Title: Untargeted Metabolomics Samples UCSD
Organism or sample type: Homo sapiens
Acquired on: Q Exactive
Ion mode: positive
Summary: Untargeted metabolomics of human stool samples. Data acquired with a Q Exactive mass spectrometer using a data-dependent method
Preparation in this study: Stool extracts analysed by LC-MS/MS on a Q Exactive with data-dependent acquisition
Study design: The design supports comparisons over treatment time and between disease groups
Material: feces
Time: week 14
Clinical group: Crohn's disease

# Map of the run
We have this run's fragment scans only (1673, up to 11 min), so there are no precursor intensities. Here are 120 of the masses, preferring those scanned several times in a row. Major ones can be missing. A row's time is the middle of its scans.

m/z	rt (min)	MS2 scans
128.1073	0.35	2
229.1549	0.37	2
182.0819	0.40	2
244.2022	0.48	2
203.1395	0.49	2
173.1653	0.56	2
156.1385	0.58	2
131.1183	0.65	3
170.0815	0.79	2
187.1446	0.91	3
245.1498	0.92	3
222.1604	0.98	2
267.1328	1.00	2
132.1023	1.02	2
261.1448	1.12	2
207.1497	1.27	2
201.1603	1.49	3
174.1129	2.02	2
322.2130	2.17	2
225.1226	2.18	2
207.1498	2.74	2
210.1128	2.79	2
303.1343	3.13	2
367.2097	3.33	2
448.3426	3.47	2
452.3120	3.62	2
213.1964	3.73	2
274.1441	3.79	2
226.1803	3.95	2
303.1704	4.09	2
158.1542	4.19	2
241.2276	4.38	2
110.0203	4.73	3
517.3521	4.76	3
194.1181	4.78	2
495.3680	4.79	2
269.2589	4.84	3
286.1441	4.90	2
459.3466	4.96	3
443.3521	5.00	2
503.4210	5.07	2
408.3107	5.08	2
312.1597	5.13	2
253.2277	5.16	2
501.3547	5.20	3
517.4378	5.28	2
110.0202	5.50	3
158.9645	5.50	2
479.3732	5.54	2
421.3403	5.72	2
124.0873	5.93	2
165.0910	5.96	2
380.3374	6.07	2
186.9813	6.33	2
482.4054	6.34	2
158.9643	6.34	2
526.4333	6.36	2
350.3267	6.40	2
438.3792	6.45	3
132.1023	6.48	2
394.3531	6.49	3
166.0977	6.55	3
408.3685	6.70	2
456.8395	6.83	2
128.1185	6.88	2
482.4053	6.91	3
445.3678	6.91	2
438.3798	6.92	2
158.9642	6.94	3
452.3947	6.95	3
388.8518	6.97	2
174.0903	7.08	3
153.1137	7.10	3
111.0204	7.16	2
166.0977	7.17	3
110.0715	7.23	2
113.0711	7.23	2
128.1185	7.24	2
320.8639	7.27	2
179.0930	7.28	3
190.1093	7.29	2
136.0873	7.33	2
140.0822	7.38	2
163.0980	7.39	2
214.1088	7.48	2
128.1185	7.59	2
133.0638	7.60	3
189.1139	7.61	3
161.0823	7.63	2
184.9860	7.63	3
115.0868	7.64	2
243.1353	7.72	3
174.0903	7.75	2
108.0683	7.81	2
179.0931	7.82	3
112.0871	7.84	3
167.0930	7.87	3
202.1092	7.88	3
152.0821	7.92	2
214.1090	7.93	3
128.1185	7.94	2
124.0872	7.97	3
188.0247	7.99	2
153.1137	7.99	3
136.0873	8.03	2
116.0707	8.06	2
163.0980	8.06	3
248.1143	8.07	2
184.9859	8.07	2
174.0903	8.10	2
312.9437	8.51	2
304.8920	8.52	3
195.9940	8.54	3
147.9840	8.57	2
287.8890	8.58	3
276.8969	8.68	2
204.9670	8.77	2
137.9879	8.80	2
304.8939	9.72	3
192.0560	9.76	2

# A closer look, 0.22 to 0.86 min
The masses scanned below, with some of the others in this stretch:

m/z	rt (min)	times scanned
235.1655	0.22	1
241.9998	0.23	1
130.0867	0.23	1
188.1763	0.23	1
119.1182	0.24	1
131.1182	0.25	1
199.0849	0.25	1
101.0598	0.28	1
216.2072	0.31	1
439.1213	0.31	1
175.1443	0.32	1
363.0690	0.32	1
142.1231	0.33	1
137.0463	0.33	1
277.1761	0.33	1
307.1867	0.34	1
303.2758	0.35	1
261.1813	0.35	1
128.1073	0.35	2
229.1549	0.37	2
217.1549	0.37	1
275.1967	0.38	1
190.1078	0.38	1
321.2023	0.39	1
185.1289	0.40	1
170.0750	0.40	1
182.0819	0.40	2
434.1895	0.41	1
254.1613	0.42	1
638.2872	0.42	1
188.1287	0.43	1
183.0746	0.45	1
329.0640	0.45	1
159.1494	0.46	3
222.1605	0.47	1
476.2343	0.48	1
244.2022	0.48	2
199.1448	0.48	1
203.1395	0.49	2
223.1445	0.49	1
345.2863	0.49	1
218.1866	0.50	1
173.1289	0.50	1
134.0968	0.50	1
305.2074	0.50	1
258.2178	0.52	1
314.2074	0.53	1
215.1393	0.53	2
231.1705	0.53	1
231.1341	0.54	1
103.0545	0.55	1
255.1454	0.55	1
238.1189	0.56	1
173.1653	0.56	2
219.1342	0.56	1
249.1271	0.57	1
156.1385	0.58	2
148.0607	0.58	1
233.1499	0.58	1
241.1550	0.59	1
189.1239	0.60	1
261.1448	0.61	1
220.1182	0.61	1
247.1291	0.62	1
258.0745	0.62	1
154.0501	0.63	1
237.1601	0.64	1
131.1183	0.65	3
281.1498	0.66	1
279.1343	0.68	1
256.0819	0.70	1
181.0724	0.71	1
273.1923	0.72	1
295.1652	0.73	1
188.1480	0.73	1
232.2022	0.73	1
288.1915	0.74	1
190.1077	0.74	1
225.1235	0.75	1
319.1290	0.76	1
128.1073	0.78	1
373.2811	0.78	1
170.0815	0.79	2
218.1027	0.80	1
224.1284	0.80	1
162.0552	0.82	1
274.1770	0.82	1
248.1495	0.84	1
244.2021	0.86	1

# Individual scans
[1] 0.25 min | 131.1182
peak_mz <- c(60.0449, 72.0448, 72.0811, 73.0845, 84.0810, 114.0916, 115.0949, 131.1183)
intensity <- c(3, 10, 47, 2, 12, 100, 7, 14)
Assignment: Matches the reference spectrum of N-acetylputrescine. Formula C6H14N2O, ion [M+H]+, structure CC(=O)NCCCCN.
Assigned peaks:
- m/z 131.1183 C6H15N2O+ (precursor)
- m/z 114.0916 C6H12NO+ loss of NH3
- m/z 84.0810 C5H10N+ loss of CH5NO
- m/z 72.0811 C4H10N+ loss of C2H5NO
- m/z 72.0448 C3H6NO+ loss of C3H9N
- m/z 60.0449 C2H6NO+ loss of C4H9N

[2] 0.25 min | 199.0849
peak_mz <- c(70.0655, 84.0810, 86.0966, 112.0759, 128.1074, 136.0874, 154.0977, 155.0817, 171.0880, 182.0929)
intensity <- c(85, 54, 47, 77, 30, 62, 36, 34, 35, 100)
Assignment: Best ion formula, uncertain: C7H16KN2O2+. This ion alone may not settle the call. Estimated probability 0.59.
Assigned peaks:
- m/z 128.1074 C7H14NO+ loss of H2KNO
- m/z 112.0759 C6H10NO+
- m/z 86.0966 C5H12N+ loss of C2H4KNO2
- m/z 84.0810 C5H10N+ loss of C2H6KNO2
- m/z 70.0655 C4H8N+ loss of C3H8KNO2

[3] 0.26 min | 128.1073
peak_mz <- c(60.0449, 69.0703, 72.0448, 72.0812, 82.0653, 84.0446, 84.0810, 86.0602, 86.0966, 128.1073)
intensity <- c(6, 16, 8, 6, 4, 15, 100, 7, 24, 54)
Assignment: The ion is C7H14NO+. May be an in-source fragment. Estimated probability 1.00.
Assigned peaks:
- m/z 128.1073 C7H14NO+ (precursor)
- m/z 86.0966 C5H12N+ loss of C2H2O
- m/z 86.0602 C4H8NO+ loss of C3H6
- m/z 84.0810 C5H10N+ loss of C2H4O
- m/z 84.0446 C4H6NO+ loss of C3H8
- m/z 82.0653 C5H8N+ loss of C2H6O
- m/z 72.0812 C4H10N+ loss of C3H4O
- m/z 72.0448 C3H6NO+ loss of C4H8
- m/z 69.0703 C5H9+ loss of C2H5NO
- m/z 60.0449 C2H6NO+ loss of C5H8

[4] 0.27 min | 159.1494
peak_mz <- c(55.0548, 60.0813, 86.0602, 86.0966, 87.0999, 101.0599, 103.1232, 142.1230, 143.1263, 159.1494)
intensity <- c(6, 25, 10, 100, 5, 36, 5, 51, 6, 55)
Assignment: Level 2: C3:0 Cadaverine | C8H18N2O | [M+H]+ | CCC(=O)NCCCCCN.
Assigned peaks:
- m/z 159.1494 C8H19N2O+ (precursor)
- m/z 142.1230 C8H16NO+ loss of NH3
- m/z 103.1232 C5H15N2+ loss of C3H4O
- m/z 86.0966 C5H12N+ loss of C3H7NO
- m/z 86.0602 C4H8NO+ loss of C4H11N
- m/z 60.0813 C3H10N+ loss of C5H9NO
- m/z 55.0548 C4H7+ loss of C4H12N2O

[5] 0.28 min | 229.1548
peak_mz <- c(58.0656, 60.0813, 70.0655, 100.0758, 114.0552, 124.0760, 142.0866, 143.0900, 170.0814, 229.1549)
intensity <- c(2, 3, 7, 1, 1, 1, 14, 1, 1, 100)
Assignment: The ion is C11H21N2O3+. Estimated probability 0.99. Class: Carboxylic acids and derivatives.
Assigned peaks:
- m/z 229.1549 C11H21N2O3+ (precursor)
- m/z 170.0814 C8H12NO3+ loss of C3H9N
- m/z 142.0866 C7H12NO2+ loss of C4H9NO
- m/z 124.0760 C7H10NO+ loss of C4H11NO2
- m/z 114.0552 C5H8NO2+ loss of C6H13NO
- m/z 100.0758 C5H10NO+ loss of C6H11NO2
- m/z 70.0655 C4H8N+ loss of C7H13NO3
- m/z 60.0813 C3H10N+ loss of C8H11NO3
- m/z 58.0656 C3H8N+ loss of C8H13NO3

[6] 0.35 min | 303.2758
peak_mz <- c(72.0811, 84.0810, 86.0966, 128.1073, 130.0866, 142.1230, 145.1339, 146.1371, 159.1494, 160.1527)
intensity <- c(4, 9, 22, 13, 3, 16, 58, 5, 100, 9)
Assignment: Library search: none. Tentative formulas, best first: C15H35N4O2+ 0.18. Fragments with one fitting formula: 159.1494 C8H19N2O+, 145.1339 C7H17N2O+, 142.1230 C8H16NO+, 128.1073 C7H14NO+, 86.0966 C5H12N+, 84.0810 C5H10N+.

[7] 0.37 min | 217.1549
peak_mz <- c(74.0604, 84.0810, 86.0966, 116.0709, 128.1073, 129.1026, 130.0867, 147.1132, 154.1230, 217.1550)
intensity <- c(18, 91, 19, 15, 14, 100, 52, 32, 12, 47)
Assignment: C10H20N2O3, [M+H]+: Lys-C4:0 or an isomer (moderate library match). N(C(=O)CCC)C(CCCCN)C(=O)O.
Assigned peaks:
- m/z 217.1550 C10H21N2O3+ (precursor)
- m/z 154.1230 C9H16NO+ loss of CH5NO2
- m/z 147.1132 C6H15N2O2+ loss of C4H6O
- m/z 130.0867 C6H12NO2+ loss of C4H9NO
- m/z 129.1026 C6H13N2O+ loss of C4H8O2
- m/z 116.0709 C5H10NO2+ loss of C5H11NO
- m/z 86.0966 C5H12N+ loss of C5H9NO3
- m/z 84.0810 C5H10N+ loss of C5H11NO3
- m/z 74.0604 C3H8NO+ loss of C7H13NO2

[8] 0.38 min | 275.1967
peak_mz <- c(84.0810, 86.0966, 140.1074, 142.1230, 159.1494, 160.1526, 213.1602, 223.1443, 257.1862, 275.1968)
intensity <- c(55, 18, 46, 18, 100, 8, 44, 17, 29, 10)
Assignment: C13H27N2O4+; most likely C13H26N2O4 as [M+H]+. No structure assigned. Estimated probability 0.83.
Assigned peaks:
- m/z 275.1968 C13H27N2O4+ (precursor)
- m/z 257.1862 C13H25N2O3+ loss of H2O
- m/z 223.1443 C12H19N2O2+
- m/z 213.1602 C11H21N2O2+ loss of C2H6O2
- m/z 159.1494 C8H19N2O+ loss of C5H8O3
- m/z 142.1230 C8H16NO+ loss of C5H11NO3
- m/z 140.1074 C8H14NO+ loss of C5H13NO3
- m/z 86.0966 C5H12N+ loss of C8H15NO4
- m/z 84.0810 C5H10N+ loss of C8H17NO4

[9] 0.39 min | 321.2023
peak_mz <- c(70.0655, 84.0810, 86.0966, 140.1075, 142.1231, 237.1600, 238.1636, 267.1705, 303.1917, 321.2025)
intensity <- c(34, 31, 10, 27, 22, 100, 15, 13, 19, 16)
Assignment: C14H29N2O6+; most likely C14H28N2O6 as [M+H]+. No structure assigned. Estimated probability 0.95.
Structure candidates for C14H28N2O6 [M+H]+, most likely first:
- CCC(=O)NCCCCCNCC(=O)C(O)C(O)C(O)CO (in silico): 0.20
- none of these: 0.80
Assigned peaks:
- m/z 321.2025 C14H29N2O6+ (precursor)
- m/z 303.1917 C14H27N2O5+ loss of H2O
- m/z 267.1705 C14H23N2O3+ loss of 3 H2O
- m/z 237.1600 C13H21N2O2+
- m/z 142.1231 C8H16NO+ loss of C6H13NO5
- m/z 140.1075 C8H14NO+ loss of C6H15NO5
- m/z 86.0966 C5H12N+
- m/z 84.0810 C5H10N+
- m/z 70.0655 C4H8N+

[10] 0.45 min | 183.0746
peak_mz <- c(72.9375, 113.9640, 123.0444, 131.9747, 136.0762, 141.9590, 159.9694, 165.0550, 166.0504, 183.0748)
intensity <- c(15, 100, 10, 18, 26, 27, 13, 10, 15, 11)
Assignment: Reads as inorganic or metal-containing ion. Estimated probability 0.80.

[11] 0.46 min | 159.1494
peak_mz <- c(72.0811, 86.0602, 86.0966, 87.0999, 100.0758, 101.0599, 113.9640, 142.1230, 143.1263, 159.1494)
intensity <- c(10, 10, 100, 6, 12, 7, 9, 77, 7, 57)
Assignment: Putatively C3:0 Cadaverine (C8H18N2O, [M+H]+): N(CCCCCN)C(=O)CC Could also be putrescine-C4:0 (CCCC(=O)NCCCCN).
Assigned peaks:
- m/z 159.1494 C8H19N2O+ (precursor)
- m/z 142.1230 C8H16NO+ loss of NH3
- m/z 100.0758 C5H10NO+ loss of C3H9N
- m/z 86.0966 C5H12N+ loss of C3H7NO
- m/z 86.0602 C4H8NO+ loss of C4H11N
- m/z 72.0811 C4H10N+ loss of C4H9NO

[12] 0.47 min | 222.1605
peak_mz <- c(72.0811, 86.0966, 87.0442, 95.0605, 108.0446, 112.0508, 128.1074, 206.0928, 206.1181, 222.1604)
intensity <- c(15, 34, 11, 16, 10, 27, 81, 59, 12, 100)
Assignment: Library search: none. No formula scored well. Fragments with one fitting formula: 128.1074 C7H14NO+, 112.0508 C4H6N3O+, 108.0446 C6H6NO+, 95.0605 C5H7N2+, 86.0966 C5H12N+, 72.0811 C4H10N+.

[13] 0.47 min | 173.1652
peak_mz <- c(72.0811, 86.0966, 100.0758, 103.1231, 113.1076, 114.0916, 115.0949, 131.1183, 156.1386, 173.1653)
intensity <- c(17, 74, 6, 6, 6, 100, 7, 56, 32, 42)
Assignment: The ion is C9H21N2O+. Estimated probability 1.00. Class: Carboximidic acids and derivatives.
Assigned peaks:
- m/z 173.1653 C9H21N2O+ (precursor)
- m/z 156.1386 C9H18NO+ loss of NH3
- m/z 131.1183 C6H15N2O+ loss of C3H6
- m/z 114.0916 C6H12NO+ loss of C3H9N
- m/z 113.1076 C6H13N2+ loss of C3H8O
- m/z 103.1231 C5H15N2+ loss of C4H6O
- m/z 100.0758 C5H10NO+ loss of C4H11N
- m/z 86.0966 C5H12N+ loss of C4H9NO
- m/z 72.0811 C4H10N+ loss of C5H11NO

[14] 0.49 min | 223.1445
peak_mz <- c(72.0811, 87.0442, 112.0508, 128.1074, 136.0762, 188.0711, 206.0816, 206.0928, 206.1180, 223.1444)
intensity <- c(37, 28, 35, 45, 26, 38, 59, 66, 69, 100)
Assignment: The ion is C12H19N2O2+. Estimated probability 1.00.
Assigned peaks:
- m/z 223.1444 C12H19N2O2+ (precursor)
- m/z 206.1180 C12H16NO2+ loss of NH3
- m/z 136.0762 C8H10NO+ loss of C4H9NO
- m/z 128.1074 C7H14NO+ loss of C5H5NO
- m/z 87.0442 C4H7O2+ loss of C8H12N2
- m/z 72.0811 C4H10N+ loss of C8H9NO2

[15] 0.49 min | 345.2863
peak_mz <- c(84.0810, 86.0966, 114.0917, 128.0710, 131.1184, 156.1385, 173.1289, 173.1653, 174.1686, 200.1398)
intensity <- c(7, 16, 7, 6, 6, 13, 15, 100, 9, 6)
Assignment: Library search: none. Tentative formulas, best first: C17H37N4O3+ 0.34. Fragments with one fitting formula: 173.1653 C9H21N2O+, 173.1289 C8H17N2O2+, 156.1385 C9H18NO+, 131.1184 C6H15N2O+, 128.0710 C6H10NO2+, 114.0917 C6H12NO+, 86.0966 C5H12N+, 84.0810 C5H10N+.

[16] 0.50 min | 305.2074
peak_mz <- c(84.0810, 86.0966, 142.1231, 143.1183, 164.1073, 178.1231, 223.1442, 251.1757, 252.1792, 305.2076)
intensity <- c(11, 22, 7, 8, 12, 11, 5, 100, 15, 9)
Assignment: Best ion formula, uncertain: C14H29N2O5+. Estimated probability 0.68.
Assigned peaks:
- m/z 305.2076 C14H29N2O5+ (precursor)
- m/z 251.1757 C14H23N2O2+ loss of 3 H2O
- m/z 223.1442 C12H19N2O2+
- m/z 178.1231 C11H16NO+
- m/z 164.1073 C10H14NO+
- m/z 143.1183 C7H15N2O+ loss of C7H14O4
- m/z 142.1231 C8H16NO+ loss of C6H13NO4
- m/z 86.0966 C5H12N+
- m/z 84.0810 C5H10N+

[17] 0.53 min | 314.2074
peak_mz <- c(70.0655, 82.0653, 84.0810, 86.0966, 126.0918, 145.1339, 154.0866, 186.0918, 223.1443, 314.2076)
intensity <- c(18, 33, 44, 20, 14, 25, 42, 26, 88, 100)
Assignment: Best ion formula, uncertain: C15H28N3O4+. Estimated probability 0.80.
Assigned peaks:
- m/z 314.2076 C15H28N3O4+ (precursor)
- m/z 223.1443 C12H19N2O2+ loss of C3H9NO2
- m/z 186.0918 C12H12NO+
- m/z 154.0866 C8H12NO2+ loss of C7H16N2O2
- m/z 145.1339 C7H17N2O+ loss of C8H11NO3
- m/z 126.0918 C7H12NO+ loss of C8H16N2O3
- m/z 86.0966 C5H12N+
- m/z 84.0810 C5H10N+
- m/z 82.0653 C5H8N+
- m/z 70.0655 C4H8N+

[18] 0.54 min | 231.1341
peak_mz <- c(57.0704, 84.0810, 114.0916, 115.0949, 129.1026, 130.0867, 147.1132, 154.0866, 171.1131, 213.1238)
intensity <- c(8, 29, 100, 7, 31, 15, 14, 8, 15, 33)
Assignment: C10H19N2O4+; most likely C10H18N2O4 as [M+H]+. No structure assigned. Estimated probability 0.97.
Structure candidates for C10H18N2O4 [M+H]+, most likely first:
- N,N'-Diacetyl-lysine, CC(=O)NCCCCC(NC(C)=O)C(=O)O: 0.19
- CC(=O)NCCCCNC(=O)CCC(=O)O (in silico): 0.10
- none of these: 0.71
Assigned peaks:
- m/z 213.1238 C10H17N2O3+ loss of H2O
- m/z 171.1131 C8H15N2O2+ loss of C2H4O2
- m/z 154.0866 C8H12NO2+ loss of C2H7NO2
- m/z 147.1132 C6H15N2O2+ loss of C4H4O2
- m/z 130.0867 C6H12NO2+ loss of C4H7NO2
- m/z 129.1026 C6H13N2O+ loss of C4H6O3
- m/z 114.0916 C6H12NO+ loss of C4H7NO3
- m/z 84.0810 C5H10N+ loss of C5H9NO4
- m/z 57.0704 C4H9+ loss of C6H10N2O4

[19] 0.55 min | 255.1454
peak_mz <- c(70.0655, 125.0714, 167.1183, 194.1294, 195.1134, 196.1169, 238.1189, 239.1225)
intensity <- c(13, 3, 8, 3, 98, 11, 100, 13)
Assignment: C11H19N4O3+; most likely C11H18N4O3 as [M+H]+. No structure assigned. Estimated probability 0.80.
Structure candidates for C11H18N4O3 [M+H]+, most likely first:
- NC(=O)NCCCC1NC(=O)C2CCCN2C1=O (in silico): 0.20
- none of these: 0.80
Assigned peaks:
- m/z 238.1189 C11H16N3O3+ loss of NH3
- m/z 195.1134 C10H15N2O2+ loss of CH4N2O
- m/z 167.1183 C9H15N2O+ loss of C2H4N2O2
- m/z 70.0655 C4H8N+ loss of C7H11N3O3

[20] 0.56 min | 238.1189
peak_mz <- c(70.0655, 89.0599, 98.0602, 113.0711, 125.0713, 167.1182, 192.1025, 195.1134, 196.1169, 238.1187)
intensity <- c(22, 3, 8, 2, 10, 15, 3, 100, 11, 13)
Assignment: Elutes with scan 19, and together they fit one molecule, C11H18N4O3, as [M+H]+ there and [M+H-NH3]+ here. The ion is then C11H16N3O3+.
Assigned peaks:
- m/z 238.1187 C11H16N3O3+ (precursor)
- m/z 195.1134 C10H15N2O2+ loss of HNCO
- m/z 167.1182 C9H15N2O+ loss of C2HNO2
- m/z 125.0713 C6H9N2O+ loss of C5H7NO2
- m/z 98.0602 C5H8NO+ loss of C6H8N2O2
- m/z 70.0655 C4H8N+ loss of C7H8N2O3

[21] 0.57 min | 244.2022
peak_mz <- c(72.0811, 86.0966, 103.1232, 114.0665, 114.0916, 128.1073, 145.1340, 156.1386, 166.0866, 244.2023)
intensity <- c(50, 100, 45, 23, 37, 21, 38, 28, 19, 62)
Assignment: C12H26N3O2+; most likely C12H25N3O2 as [M+H]+. No structure assigned. Estimated probability 0.93.
Structure candidates for C12H25N3O2 [M+H]+, most likely first:
- CC(=O)NC(C(=O)NCCCCCN)C(C)C (in silico): 0.21
- none of these: 0.79
Assigned peaks:
- m/z 244.2023 C12H26N3O2+ (precursor)
- m/z 156.1386 C9H18NO+ loss of C3H8N2O
- m/z 145.1340 C7H17N2O+ loss of C5H9NO
- m/z 128.1073 C7H14NO+ loss of C5H12N2O
- m/z 114.0916 C6H12NO+ loss of C6H14N2O
- m/z 114.0665 C4H8N3O+ loss of C8H18O
- m/z 103.1232 C5H15N2+ loss of C7H11NO2
- m/z 86.0966 C5H12N+ loss of C7H14N2O2
- m/z 72.0811 C4H10N+ loss of C8H16N2O2

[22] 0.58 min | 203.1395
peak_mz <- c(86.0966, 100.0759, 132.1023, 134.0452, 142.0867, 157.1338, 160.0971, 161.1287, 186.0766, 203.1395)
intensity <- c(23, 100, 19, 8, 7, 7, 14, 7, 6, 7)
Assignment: C9H19N2O3+; most likely C9H18N2O3 as [M+H]+. No structure assigned. Estimated probability 0.95.
Structure candidates for C9H18N2O3 [M+H]+, most likely first:
- Ala-Leu, CC(C)CC(NC(=O)C(C)N)C(=O)O: 0.11
- Ala-Ile, CCC(C)C(NC(=O)C(C)N)C(=O)O: 0.08
- none of these: 0.81
Assigned peaks:
- m/z 203.1395 C9H19N2O3+ (precursor)
- m/z 161.1287 C7H17N2O2+ loss of C2H2O
- m/z 160.0971 C7H14NO3+ loss of C2H5N
- m/z 157.1338 C8H17N2O+ loss of CH2O2
- m/z 142.0867 C7H12NO2+ loss of C2H7NO
- m/z 132.1023 C6H14NO2+ loss of C3H5NO
- m/z 100.0759 C5H10NO+ loss of C4H9NO2
- m/z 86.0966 C5H12N+ loss of C4H7NO3

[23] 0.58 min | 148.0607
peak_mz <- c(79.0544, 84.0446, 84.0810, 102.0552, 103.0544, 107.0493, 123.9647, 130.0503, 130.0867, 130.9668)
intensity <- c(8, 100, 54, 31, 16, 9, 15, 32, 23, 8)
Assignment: [M+H]+ of C5H9NO4: glutamic acid, NC(CCC(=O)O)C(=O)O. Estimated probability 0.96.
Structure candidates for C5H9NO4 [M+H]+, most likely first:
- glutamic acid, NC(CCC(=O)O)C(=O)O: 0.96
- none of these: 0.04
Assigned peaks:
- m/z 130.0503 C5H8NO3+ loss of H2O
- m/z 102.0552 C4H8NO2+ loss of CH2O2
- m/z 84.0446 C4H6NO+ loss of CH2O2 + H2O

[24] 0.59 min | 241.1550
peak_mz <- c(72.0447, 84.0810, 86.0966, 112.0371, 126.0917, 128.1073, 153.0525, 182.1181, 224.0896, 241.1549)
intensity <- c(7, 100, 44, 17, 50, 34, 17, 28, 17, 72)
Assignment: The ion is C12H21N2O3+. Estimated probability 0.98.
Assigned peaks:
- m/z 241.1549 C12H21N2O3+ (precursor)
- m/z 182.1181 C10H16NO2+ loss of C2H5NO
- m/z 128.1073 C7H14NO+ loss of C5H7NO2
- m/z 126.0917 C7H12NO+ loss of C5H9NO2
- m/z 86.0966 C5H12N+ loss of C7H9NO3
- m/z 84.0810 C5H10N+ loss of C7H11NO3
- m/z 72.0447 C3H6NO+ loss of C9H15NO2

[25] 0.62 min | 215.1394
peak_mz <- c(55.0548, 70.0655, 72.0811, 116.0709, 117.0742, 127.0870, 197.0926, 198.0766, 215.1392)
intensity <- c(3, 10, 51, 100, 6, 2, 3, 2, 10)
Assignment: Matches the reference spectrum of Valylproline. Formula C10H18N2O3, ion [M+H]+, structure CC(C)C(N)C(=O)N1CCCC1C(=O)O.
Assigned peaks:
- m/z 215.1392 C10H19N2O3+ (precursor)
- m/z 116.0709 C5H10NO2+ loss of C5H9NO
- m/z 72.0811 C4H10N+ valine immonium
- m/z 70.0655 C4H8N+ pyrrolinium (proline/pyrrolidine immonium)
- m/z 55.0548 C4H7+ loss of C6H12N2O3

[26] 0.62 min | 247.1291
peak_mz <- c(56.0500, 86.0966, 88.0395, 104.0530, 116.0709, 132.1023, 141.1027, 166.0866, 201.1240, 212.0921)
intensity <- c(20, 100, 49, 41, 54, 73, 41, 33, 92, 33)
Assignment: The ion is C10H19N2O5+. Estimated probability 1.00.
Assigned peaks:
- m/z 212.0921 C10H14NO4+ loss of H2O + NH3
- m/z 201.1240 C9H17N2O3+ loss of CH2O2
- m/z 166.0866 C9H12NO2+
- m/z 141.1027 C7H13N2O+ loss of C3H6O4
- m/z 132.1023 C6H14NO2+ loss of C4H5NO3
- m/z 116.0709 C5H10NO2+ loss of C5H9NO3
- m/z 88.0395 C3H6NO2+ loss of C7H13NO3
- m/z 86.0966 C5H12N+ loss of C5H7NO5
- m/z 56.0500 C3H6N+ loss of C7H13NO5

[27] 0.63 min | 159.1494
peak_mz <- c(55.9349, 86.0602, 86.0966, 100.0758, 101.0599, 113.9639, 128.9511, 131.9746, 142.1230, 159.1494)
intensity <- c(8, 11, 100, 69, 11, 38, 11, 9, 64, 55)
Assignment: C8H19N2O+; most likely C8H18N2O as [M+H]+. No structure assigned. Estimated probability 0.93.
Assigned peaks:
- m/z 159.1494 C8H19N2O+ (precursor)
- m/z 142.1230 C8H16NO+ loss of NH3
- m/z 100.0758 C5H10NO+ loss of C3H9N
- m/z 86.0966 C5H12N+ loss of C3H7NO
- m/z 86.0602 C4H8NO+ loss of C4H11N

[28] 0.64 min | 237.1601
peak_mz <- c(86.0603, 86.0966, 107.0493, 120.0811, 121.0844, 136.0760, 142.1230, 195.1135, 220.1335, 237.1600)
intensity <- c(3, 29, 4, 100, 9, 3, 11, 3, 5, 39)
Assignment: C13H21N2O2+; most likely C13H20N2O2 as [M+H]+. No structure assigned. Estimated probability 0.91.
Structure candidates for C13H20N2O2 [M+H]+, most likely first:
- N-(5-aminopentyl)-2-(3-hydroxyphenyl)acetamide, NCCCCCNC(=O)Cc1cccc(O)c1: 0.21
- NCCCCCNC(=O)Cc1ccc(O)cc1 (in silico): 0.14
- none of these: 0.65
Assigned peaks:
- m/z 237.1600 C13H21N2O2+ (precursor)
- m/z 220.1335 C13H18NO2+ loss of NH3
- m/z 142.1230 C8H16NO+ loss of C5H5NO
- m/z 120.0811 C8H10N+ loss of C5H11NO2
- m/z 86.0966 C5H12N+ loss of C8H9NO2

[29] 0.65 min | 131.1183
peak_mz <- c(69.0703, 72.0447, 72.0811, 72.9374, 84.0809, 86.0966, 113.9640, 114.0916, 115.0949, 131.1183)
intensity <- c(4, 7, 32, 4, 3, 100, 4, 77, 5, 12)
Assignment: The ion is C6H15N2O+. Estimated probability 1.00. Class: Carboximidic acids and derivatives. May be an in-source fragment.
Assigned peaks:
- m/z 131.1183 C6H15N2O+ (precursor)
- m/z 114.0916 C6H12NO+ loss of NH3
- m/z 86.0966 C5H12N+ loss of CH3NO
- m/z 72.0811 C4H10N+ loss of C2H5NO
- m/z 72.0447 C3H6NO+ loss of C3H9N

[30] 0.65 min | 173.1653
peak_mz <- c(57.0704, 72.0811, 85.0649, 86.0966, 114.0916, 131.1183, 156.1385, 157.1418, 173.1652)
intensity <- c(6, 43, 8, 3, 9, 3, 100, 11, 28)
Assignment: C9H21N2O+; most likely C9H20N2O as [M+H]+. No structure assigned. Estimated probability 0.99.
Assigned peaks:
- m/z 173.1652 C9H21N2O+ (precursor)
- m/z 156.1385 C9H18NO+ loss of NH3
- m/z 114.0916 C6H12NO+ loss of C3H9N
- m/z 85.0649 C5H9O+ loss of C4H12N2
- m/z 72.0811 C4H10N+ loss of C5H11NO
- m/z 57.0704 C4H9+ loss of C5H12N2O

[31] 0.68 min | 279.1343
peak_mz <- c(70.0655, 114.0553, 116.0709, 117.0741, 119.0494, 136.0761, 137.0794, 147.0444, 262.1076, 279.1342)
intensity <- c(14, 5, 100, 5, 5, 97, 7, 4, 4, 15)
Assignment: [M+H]+ of tyrosyl-proline (C14H18N2O4); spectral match. NC(Cc1ccc(O)cc1)C(=O)N1CCCC1C(=O)O.
Assigned peaks:
- m/z 279.1342 C14H19N2O4+ (precursor)
- m/z 262.1076 C14H16NO4+ loss of NH3
- m/z 147.0444 C9H7O2+ loss of C5H12N2O2
- m/z 136.0761 C8H10NO+ tyrosine immonium
- m/z 119.0494 C8H7O+ loss of C6H12N2O3
- m/z 116.0709 C5H10NO2+ loss of C9H9NO2
- m/z 114.0553 C5H8NO2+ loss of C9H11NO2
- m/z 70.0655 C4H8N+ pyrrolinium (proline/pyrrolidine immonium)

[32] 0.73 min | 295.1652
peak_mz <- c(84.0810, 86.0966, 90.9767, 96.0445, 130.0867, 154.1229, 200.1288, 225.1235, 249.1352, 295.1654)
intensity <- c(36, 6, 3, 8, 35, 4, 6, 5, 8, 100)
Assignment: The ion is C15H23N2O4+. Estimated probability 0.92.
Assigned peaks:
- m/z 295.1654 C15H23N2O4+ (precursor)
- m/z 225.1235 C11H17N2O3+ loss of C4H6O
- m/z 200.1288 C10H18NO3+ loss of C5H5NO
- m/z 154.1229 C9H16NO+ loss of C6H7NO3
- m/z 130.0867 C6H12NO2+ loss of C9H11NO2
- m/z 96.0445 C5H6NO+ loss of C10H17NO3
- m/z 86.0966 C5H12N+
- m/z 84.0810 C5H10N+

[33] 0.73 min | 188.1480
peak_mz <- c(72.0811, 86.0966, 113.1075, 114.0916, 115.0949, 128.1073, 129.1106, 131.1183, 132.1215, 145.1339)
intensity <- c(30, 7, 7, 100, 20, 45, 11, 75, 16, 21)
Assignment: C9H19N2O2+; most likely C9H18N2O2 as [M+H]+. No structure assigned. Estimated probability 0.92. Class: Carboxylic acids and derivatives. What was isolated is the M+1 isotope of that ion.

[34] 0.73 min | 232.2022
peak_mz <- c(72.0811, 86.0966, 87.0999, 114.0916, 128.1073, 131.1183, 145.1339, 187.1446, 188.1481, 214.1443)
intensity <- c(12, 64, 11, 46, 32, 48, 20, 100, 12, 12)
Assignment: The ion is C11H26N3O2+. Estimated probability 1.00. Class: Carboxylic acids and derivatives.
Assigned peaks:
- m/z 187.1446 C9H19N2O2+ loss of C2H7N
- m/z 145.1339 C7H17N2O+ loss of C4H9NO
- m/z 131.1183 C6H15N2O+ loss of C5H11NO
- m/z 128.1073 C7H14NO+ loss of C4H12N2O
- m/z 114.0916 C6H12NO+ loss of C5H14N2O
- m/z 86.0966 C5H12N+ loss of C6H14N2O2
- m/z 72.0811 C4H10N+ loss of C7H16N2O2

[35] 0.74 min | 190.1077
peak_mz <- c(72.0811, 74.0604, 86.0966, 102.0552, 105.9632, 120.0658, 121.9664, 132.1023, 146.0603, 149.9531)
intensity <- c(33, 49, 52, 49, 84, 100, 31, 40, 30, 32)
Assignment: The ion is C8H16NO4+. Estimated probability 1.00.
Assigned peaks:
- m/z 132.1023 C6H14NO2+ loss of C2H2O2
- m/z 120.0658 C4H10NO3+ loss of C4H6O
- m/z 102.0552 C4H8NO2+ loss of C4H8O2
- m/z 86.0966 C5H12N+ loss of C3H4O4
- m/z 74.0604 C3H8NO+ loss of C5H8O3
- m/z 72.0811 C4H10N+ loss of C4H6O4

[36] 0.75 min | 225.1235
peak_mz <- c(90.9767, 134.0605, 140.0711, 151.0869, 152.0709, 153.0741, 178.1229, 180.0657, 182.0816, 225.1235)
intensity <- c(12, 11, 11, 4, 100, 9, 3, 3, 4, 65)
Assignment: C11H17N2O3+; most likely C11H16N2O3 as [M+H]+. No structure assigned. Estimated probability 0.95.
Structure candidates for C11H16N2O3 [M+H]+, most likely first:
- CCC(=O)NCc1c(CO)cnc(C)c1O: 0.24
- none of these: 0.76
Assigned peaks:
- m/z 225.1235 C11H17N2O3+ (precursor)
- m/z 182.0816 C9H12NO3+ loss of C2H5N
- m/z 152.0709 C8H10NO2+ loss of C3H7NO
- m/z 140.0711 C7H10NO2+ loss of C4H7NO
- m/z 134.0605 C8H8NO+ loss of C3H9NO2

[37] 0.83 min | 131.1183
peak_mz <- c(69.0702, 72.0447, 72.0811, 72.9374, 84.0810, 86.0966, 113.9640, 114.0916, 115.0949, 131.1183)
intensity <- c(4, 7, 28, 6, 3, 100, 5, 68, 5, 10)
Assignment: The ion is C6H15N2O+. Estimated probability 1.00. Class: Carboximidic acids and derivatives.
Assigned peaks:
- m/z 131.1183 C6H15N2O+ (precursor)
- m/z 114.0916 C6H12NO+ loss of NH3
- m/z 86.0966 C5H12N+ loss of CH3NO
- m/z 72.0811 C4H10N+ loss of C2H5NO
- m/z 72.0447 C3H6NO+ loss of C3H9N

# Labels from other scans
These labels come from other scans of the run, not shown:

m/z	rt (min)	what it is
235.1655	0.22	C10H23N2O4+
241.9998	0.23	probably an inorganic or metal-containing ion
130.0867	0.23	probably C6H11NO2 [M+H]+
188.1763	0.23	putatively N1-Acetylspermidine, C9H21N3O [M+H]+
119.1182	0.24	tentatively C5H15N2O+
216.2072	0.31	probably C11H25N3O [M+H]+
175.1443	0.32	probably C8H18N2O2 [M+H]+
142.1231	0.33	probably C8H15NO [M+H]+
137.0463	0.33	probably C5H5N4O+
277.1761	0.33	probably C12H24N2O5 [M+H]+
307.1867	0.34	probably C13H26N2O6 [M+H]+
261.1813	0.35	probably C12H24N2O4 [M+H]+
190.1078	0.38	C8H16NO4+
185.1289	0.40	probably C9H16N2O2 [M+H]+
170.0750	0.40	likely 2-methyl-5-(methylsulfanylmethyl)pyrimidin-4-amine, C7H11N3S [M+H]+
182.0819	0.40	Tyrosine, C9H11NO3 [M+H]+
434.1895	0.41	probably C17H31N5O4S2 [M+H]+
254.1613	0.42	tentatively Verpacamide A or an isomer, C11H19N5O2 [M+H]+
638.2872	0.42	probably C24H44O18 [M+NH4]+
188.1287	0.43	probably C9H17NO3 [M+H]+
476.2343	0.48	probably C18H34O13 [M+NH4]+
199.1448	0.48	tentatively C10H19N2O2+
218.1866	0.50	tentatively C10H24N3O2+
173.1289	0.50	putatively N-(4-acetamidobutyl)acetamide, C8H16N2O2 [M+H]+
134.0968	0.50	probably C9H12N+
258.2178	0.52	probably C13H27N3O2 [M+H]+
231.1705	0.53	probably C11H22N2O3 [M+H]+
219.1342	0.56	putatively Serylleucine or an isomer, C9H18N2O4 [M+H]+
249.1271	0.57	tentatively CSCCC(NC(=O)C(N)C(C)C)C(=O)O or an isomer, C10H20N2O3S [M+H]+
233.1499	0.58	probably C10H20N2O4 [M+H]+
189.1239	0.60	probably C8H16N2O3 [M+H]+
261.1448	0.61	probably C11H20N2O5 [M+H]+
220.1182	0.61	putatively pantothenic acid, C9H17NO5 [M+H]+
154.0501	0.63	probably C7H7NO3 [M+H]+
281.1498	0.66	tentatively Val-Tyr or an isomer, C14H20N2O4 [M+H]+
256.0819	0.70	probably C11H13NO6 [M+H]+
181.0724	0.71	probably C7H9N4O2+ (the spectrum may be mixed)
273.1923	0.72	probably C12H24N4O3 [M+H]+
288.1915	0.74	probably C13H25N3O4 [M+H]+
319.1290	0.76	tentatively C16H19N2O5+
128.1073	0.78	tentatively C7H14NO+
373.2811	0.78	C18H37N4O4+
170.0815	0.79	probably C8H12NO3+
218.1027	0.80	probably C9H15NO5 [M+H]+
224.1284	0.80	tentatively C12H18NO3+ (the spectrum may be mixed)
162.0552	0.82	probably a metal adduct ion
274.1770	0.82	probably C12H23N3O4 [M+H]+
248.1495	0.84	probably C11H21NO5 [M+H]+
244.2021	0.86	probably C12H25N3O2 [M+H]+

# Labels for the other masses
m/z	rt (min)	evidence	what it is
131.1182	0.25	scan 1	putatively N-acetylputrescine, C6H14N2O [M+H]+
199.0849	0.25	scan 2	tentatively C7H16KN2O2+
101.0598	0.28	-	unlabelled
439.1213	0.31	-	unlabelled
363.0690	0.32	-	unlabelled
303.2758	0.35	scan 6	unlabelled
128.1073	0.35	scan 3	C7H14NO+
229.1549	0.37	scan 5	C11H21N2O3+
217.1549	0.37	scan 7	tentatively Lys-C4:0 or an isomer, C10H20N2O3 [M+H]+
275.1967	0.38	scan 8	probably C13H26N2O4 [M+H]+
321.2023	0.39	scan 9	probably C14H28N2O6 [M+H]+
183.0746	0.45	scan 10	probably an inorganic or metal-containing ion
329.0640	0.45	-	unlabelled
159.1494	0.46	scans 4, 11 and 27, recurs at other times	putatively C3:0 Cadaverine, C8H18N2O [M+H]+ (perhaps background, or a peak's tail)
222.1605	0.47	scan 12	unlabelled
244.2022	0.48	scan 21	probably C12H25N3O2 [M+H]+
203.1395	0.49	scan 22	probably C9H18N2O3 [M+H]+
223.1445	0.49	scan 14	C12H19N2O2+
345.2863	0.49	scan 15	unlabelled
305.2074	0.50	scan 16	tentatively C14H29N2O5+
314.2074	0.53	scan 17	tentatively C15H28N3O4+
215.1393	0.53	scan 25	putatively Valylproline, C10H18N2O3 [M+H]+
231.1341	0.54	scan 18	probably C10H18N2O4 [M+H]+
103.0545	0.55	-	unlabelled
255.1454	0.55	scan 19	probably C11H18N4O3 [M+H]+
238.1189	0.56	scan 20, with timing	probably [M+H-NH3]+ of the molecule that gives 255.1454 (C11H18N4O3)
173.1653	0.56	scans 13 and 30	probably C9H20N2O [M+H]+
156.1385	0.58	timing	probably [M+H-NH3]+ of the molecule that gives 173.1653 (C9H20N2O)
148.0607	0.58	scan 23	glutamic acid, C5H9NO4 [M+H]+
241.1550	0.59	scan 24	C12H21N2O3+
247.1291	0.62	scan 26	C10H19N2O5+
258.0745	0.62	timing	probably [M+K]+ of the molecule that gives 220.1182 (putatively pantothenic acid)
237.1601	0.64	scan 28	probably C13H20N2O2 [M+H]+
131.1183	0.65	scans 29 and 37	C6H15N2O+
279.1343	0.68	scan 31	putatively tyrosyl-proline, C14H18N2O4 [M+H]+
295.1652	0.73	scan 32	C15H23N2O4+
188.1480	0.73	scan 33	perhaps an isotope peak of C9H19N2O2+
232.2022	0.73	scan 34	C11H26N3O2+
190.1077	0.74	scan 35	C8H16NO4+
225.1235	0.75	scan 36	probably C11H16N2O3 [M+H]+

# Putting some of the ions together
- At 0.55 min, 2 masses probably come from one molecule, C11H18N4O3: 255.1454 [M+H]+ and 238.1189 [M+H-NH3]+.
- At 0.56 min, 2 masses probably come from one molecule, C9H20N2O: 173.1653 [M+H]+ and 156.1385 [M+H-NH3]+.
- At 0.61 min, 2 masses probably come from one molecule, putatively pantothenic acid (C9H17NO5): 220.1182 [M+H]+ and 258.0745 [M+K]+.